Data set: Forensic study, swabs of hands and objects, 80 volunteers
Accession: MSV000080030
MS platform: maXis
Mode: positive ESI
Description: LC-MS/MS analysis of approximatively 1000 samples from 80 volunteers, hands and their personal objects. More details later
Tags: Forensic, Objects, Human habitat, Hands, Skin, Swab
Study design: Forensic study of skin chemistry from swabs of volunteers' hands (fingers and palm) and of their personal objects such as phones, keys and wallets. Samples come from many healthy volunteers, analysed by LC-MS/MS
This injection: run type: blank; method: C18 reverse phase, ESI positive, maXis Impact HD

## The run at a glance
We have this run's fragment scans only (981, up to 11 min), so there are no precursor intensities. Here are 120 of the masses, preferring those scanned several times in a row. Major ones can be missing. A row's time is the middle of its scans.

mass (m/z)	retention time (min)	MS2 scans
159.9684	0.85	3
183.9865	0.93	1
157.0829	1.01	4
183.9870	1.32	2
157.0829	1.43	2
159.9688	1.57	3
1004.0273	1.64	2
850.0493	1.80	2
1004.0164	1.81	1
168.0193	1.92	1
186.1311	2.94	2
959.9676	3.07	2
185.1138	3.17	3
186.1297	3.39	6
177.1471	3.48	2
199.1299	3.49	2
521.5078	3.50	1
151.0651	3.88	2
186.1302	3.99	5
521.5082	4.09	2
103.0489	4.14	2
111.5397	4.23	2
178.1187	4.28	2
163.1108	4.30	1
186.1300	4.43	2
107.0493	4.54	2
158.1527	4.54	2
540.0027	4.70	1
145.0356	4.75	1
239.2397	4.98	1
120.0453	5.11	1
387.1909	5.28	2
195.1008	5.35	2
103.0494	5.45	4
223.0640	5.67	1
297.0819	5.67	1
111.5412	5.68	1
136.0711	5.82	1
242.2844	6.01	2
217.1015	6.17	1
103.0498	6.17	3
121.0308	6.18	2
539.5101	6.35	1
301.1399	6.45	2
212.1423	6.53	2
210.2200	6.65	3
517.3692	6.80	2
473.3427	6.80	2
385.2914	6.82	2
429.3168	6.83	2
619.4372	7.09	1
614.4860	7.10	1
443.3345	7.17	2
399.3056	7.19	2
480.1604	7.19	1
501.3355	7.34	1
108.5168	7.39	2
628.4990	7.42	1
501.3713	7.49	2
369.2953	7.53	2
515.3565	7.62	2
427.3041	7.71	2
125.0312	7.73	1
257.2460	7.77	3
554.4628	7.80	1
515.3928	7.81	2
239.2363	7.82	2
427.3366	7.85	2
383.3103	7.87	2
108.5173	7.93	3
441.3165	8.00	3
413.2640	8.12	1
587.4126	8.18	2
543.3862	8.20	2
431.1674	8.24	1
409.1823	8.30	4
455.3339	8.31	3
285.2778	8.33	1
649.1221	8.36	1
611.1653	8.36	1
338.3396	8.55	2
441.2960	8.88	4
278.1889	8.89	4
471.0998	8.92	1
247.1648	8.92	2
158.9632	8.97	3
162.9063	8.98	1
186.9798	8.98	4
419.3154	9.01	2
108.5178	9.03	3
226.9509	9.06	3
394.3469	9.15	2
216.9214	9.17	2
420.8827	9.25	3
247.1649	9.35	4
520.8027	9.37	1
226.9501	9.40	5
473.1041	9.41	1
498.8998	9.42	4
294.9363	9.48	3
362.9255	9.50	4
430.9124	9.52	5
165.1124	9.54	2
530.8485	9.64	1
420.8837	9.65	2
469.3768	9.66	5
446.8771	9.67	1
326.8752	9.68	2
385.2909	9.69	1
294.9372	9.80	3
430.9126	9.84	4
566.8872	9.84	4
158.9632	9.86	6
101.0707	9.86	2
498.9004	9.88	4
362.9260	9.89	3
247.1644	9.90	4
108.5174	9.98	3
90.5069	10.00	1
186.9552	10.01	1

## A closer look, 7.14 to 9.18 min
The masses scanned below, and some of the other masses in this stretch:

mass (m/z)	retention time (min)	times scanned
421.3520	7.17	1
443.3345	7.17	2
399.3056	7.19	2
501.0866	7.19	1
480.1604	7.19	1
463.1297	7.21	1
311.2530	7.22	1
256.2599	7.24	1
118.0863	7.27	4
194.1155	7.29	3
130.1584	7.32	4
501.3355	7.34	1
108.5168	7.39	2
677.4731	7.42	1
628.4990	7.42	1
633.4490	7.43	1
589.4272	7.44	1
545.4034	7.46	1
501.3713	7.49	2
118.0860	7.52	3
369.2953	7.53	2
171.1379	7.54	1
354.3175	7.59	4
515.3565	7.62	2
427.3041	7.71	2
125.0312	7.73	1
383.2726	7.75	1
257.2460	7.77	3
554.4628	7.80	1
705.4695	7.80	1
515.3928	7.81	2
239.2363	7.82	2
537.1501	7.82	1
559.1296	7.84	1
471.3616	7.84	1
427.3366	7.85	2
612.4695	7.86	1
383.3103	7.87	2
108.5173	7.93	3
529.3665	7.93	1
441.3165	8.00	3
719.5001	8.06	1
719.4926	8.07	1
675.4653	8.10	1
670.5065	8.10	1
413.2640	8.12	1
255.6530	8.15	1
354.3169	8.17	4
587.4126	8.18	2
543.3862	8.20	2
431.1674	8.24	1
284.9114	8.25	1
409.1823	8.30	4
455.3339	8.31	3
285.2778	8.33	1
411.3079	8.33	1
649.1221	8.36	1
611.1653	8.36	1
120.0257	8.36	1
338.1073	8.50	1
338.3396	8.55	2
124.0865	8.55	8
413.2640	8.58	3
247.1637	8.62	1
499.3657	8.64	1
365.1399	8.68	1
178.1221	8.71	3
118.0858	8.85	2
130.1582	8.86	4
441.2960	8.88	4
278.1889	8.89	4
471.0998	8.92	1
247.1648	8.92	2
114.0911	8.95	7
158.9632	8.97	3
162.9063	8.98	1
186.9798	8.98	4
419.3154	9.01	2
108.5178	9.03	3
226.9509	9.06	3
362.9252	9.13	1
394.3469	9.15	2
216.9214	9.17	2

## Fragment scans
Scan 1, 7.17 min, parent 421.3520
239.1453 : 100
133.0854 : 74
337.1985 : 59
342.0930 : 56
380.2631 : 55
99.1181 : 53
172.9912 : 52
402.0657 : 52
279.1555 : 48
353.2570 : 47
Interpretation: Tentative composition C23H49O6+. A better scan would help confirm this. Some main peaks are unassigned, so the spectrum may be mixed.

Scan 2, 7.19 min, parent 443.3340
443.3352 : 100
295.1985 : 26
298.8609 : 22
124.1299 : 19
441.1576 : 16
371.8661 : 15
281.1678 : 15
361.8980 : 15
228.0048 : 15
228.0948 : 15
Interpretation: Tentative composition C23H48NaO6+. This ion alone may not settle the call. Some main peaks are unassigned, so the spectrum may be mixed.

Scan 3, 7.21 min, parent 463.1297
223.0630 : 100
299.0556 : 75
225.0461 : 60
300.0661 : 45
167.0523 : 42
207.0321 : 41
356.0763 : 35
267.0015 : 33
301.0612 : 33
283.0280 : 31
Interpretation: Unknown.

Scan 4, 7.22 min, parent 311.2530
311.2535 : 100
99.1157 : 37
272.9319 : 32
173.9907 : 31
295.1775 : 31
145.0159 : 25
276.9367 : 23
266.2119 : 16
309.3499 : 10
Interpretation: Tentative composition C17H36NaO3+. This ion alone may not settle the call.

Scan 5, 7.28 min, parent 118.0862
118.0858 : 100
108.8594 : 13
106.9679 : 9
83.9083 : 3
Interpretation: Tentative composition C5H12NO2+.

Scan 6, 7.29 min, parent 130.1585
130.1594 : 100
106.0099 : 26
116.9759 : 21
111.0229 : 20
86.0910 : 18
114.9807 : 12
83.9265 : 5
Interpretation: Tentative composition C8H20N+.

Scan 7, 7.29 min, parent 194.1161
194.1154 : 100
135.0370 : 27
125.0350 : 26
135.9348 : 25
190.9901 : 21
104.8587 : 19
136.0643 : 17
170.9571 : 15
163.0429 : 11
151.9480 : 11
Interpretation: Tentative composition C11H16NO2+. A better scan would help confirm this. Some main peaks are unassigned, so the spectrum may be mixed.

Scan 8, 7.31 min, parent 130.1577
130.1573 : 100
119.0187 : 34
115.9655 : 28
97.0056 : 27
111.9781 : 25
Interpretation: Tentative composition C8H20N+. A better scan would help confirm this.

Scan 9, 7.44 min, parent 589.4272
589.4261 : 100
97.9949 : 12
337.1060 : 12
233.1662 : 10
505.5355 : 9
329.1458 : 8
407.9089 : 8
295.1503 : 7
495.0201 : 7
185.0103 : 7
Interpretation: Ion formula C30H62NaO9+; adduct and structure open. This ion alone may not settle the call.

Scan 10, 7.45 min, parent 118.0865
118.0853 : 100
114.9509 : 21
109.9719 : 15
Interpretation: Tentative composition C5H12NO2+. A better scan would help confirm this.

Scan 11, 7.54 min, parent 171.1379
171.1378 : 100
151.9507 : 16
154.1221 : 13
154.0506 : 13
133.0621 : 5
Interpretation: Tentative composition C10H19O2+. May be an in-source fragment.

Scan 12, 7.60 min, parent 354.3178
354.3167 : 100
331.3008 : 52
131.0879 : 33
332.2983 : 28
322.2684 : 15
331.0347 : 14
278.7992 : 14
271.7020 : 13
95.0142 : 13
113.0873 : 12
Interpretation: Not annotated.

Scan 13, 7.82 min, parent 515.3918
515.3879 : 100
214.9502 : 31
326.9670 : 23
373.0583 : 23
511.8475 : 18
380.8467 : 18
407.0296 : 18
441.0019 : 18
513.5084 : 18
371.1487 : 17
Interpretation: Tentative composition C27H56NaO7+. This ion alone may not settle the call. Some main peaks are unassigned, so the spectrum may be mixed.

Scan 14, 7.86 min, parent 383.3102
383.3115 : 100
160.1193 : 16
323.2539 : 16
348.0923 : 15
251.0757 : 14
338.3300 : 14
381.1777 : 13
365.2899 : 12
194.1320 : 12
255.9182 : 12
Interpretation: Tentative composition C21H44NaO4+. This ion alone may not settle the call. Some main peaks are unassigned, so the spectrum may be mixed.

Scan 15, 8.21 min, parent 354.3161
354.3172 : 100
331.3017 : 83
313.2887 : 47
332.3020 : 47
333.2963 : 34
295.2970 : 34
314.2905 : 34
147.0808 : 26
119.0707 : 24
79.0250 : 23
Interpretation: Unknown.

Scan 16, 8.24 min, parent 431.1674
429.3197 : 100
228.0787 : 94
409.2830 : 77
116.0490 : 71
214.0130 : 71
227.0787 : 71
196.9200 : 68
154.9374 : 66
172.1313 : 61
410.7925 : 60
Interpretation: Unassigned.

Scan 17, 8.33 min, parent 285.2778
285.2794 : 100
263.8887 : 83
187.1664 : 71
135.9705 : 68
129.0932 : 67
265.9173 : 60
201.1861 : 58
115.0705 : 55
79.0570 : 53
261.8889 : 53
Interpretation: Tentative composition C18H37O2+. Some main peaks are unassigned, so the spectrum may be mixed.

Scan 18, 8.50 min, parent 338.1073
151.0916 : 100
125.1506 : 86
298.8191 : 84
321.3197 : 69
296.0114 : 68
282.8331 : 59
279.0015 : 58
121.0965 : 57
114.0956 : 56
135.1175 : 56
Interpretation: Unknown.

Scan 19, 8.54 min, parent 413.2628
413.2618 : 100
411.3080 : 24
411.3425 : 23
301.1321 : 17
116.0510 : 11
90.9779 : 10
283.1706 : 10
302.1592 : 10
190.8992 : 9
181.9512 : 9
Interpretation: Tentative composition C24H38NaO4+. A better scan would help confirm this.

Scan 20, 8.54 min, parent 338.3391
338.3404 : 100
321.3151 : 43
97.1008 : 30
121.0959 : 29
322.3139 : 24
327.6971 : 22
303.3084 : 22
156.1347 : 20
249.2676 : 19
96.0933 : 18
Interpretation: Fragment formulas: 321.3151 C22H41O+, 97.1008 C7H13+. Tentative composition C22H44NO+. Some main peaks are unassigned, so the spectrum may be mixed.

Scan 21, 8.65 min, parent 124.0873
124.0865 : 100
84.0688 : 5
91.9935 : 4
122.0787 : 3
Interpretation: Tentative composition C6H10N3+. A better scan would help confirm this.

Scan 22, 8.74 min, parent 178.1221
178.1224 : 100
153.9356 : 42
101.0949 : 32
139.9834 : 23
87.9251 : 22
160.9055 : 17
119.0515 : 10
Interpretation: Tentative composition C11H16NO+. A better scan would help confirm this.

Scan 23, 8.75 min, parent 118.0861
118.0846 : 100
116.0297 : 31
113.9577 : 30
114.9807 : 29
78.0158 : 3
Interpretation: Tentative composition C5H12NO2+.

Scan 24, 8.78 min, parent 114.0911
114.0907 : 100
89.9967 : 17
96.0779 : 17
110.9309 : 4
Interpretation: Ion formula C6H12NO+; adduct and structure open.

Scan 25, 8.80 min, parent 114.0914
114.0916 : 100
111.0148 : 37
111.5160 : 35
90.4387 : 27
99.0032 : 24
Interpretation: Ion formula C6H12NO+; adduct and structure open. A better scan would help confirm this.

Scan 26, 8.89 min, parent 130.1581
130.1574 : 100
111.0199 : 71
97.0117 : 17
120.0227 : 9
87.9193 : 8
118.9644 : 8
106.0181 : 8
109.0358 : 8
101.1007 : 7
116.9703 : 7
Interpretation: Tentative composition C8H20N+. A better scan would help confirm this.

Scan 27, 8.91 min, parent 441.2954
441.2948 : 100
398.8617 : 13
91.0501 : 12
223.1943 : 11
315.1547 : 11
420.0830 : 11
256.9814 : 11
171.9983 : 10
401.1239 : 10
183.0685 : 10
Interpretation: Tentative composition C26H42NaO4+. This ion alone may not settle the call.

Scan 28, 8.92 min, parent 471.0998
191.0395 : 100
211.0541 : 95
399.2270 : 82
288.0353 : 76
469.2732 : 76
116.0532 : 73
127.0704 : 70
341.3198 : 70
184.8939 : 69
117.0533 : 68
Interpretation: Not annotated.

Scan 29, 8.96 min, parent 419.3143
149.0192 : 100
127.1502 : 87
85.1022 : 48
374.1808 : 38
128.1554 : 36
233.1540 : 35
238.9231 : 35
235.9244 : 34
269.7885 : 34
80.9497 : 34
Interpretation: Tentative composition C26H43O4+. Some main peaks are unassigned, so the spectrum may be mixed.

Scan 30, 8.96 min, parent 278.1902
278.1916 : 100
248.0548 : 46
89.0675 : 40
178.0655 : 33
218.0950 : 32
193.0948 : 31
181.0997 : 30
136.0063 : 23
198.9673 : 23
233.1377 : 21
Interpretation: Tentative composition C20H24N+. A better scan would help confirm this. Some main peaks are unassigned, so the spectrum may be mixed.

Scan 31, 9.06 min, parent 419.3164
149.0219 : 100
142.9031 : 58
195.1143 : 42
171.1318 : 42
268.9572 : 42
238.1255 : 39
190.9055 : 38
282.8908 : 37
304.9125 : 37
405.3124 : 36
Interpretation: Tentative composition C26H43O4+. A better scan would help confirm this. Some main peaks are unassigned, so the spectrum may be mixed.

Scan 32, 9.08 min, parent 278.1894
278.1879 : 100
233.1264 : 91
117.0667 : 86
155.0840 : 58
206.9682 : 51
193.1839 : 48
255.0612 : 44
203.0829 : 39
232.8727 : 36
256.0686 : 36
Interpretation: Tentative composition C20H24N+. Some main peaks are unassigned, so the spectrum may be mixed.

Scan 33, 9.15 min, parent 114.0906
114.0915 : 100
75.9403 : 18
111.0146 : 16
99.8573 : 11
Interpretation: Tentative composition C6H12NO+.

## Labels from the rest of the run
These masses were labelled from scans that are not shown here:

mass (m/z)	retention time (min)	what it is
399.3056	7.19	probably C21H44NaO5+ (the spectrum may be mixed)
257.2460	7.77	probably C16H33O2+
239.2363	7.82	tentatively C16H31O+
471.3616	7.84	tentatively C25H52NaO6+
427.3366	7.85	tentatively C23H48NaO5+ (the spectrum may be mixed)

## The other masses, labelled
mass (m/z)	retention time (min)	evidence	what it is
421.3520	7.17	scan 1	tentatively C23H49O6+ (the spectrum may be mixed)
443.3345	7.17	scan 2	tentatively C23H48NaO6+ (the spectrum may be mixed)
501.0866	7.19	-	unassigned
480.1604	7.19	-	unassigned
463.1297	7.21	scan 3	unassigned
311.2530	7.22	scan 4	tentatively C17H36NaO3+
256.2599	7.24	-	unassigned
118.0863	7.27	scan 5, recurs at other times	tentatively C5H12NO2+ (perhaps background, or a peak's tail)
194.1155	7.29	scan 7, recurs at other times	tentatively C11H16NO2+ (the spectrum may be mixed) (perhaps background, or a peak's tail)
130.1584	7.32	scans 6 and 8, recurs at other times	tentatively C8H20N+ (perhaps background, or a peak's tail)
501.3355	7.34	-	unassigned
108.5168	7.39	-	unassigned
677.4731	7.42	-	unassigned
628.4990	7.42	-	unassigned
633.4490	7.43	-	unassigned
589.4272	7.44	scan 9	probably C30H62NaO9+
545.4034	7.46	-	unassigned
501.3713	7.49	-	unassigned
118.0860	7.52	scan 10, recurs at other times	tentatively C5H12NO2+ (perhaps background, or a peak's tail)
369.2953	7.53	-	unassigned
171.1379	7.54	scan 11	tentatively C10H19O2+
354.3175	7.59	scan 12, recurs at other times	unassigned (perhaps background, or a peak's tail)
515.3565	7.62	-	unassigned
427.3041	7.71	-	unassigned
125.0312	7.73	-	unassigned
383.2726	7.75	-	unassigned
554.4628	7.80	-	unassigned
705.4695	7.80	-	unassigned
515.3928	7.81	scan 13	tentatively C27H56NaO7+ (the spectrum may be mixed)
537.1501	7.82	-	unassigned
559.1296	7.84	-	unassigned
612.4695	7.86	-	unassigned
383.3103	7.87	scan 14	tentatively C21H44NaO4+ (the spectrum may be mixed)
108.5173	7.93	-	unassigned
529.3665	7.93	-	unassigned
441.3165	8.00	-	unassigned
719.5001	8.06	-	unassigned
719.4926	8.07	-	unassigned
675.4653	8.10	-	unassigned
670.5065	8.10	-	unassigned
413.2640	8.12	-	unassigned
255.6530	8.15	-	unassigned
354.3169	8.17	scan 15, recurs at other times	unassigned (perhaps background, or a peak's tail)
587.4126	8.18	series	likely a PEG-type polymer or detergent, in a series with steps of C2H4O
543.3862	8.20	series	likely a PEG-type polymer or detergent, in a series with steps of C2H4O
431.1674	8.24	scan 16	unassigned
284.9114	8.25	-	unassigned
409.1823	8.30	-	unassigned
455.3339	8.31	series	likely a PEG-type polymer or detergent, in a series with steps of C2H4O
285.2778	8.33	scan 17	tentatively C18H37O2+ (the spectrum may be mixed)
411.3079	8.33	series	likely a PEG-type polymer or detergent, in a series with steps of C2H4O
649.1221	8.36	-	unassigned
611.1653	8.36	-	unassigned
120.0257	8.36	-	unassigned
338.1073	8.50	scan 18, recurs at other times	unassigned (perhaps background, or a peak's tail)
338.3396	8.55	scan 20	tentatively C22H44NO+ (the spectrum may be mixed)
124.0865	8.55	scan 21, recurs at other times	tentatively C6H10N3+ (perhaps background, or a peak's tail)
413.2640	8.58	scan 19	tentatively C24H38NaO4+
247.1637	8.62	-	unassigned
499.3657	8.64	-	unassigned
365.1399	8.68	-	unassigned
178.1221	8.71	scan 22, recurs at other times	tentatively C11H16NO+ (perhaps background, or a peak's tail)
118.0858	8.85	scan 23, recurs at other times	tentatively C5H12NO2+ (perhaps background, or a peak's tail)
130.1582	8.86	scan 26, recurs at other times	tentatively C8H20N+ (perhaps background, or a peak's tail)
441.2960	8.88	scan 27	tentatively C26H42NaO4+
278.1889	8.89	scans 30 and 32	tentatively C20H24N+ (the spectrum may be mixed)
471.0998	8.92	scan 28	unassigned
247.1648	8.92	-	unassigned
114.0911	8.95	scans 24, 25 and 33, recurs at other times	probably C6H12NO+ (perhaps background, or a peak's tail)
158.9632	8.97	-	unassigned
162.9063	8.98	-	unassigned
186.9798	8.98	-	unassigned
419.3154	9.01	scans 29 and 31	tentatively C26H43O4+ (the spectrum may be mixed)
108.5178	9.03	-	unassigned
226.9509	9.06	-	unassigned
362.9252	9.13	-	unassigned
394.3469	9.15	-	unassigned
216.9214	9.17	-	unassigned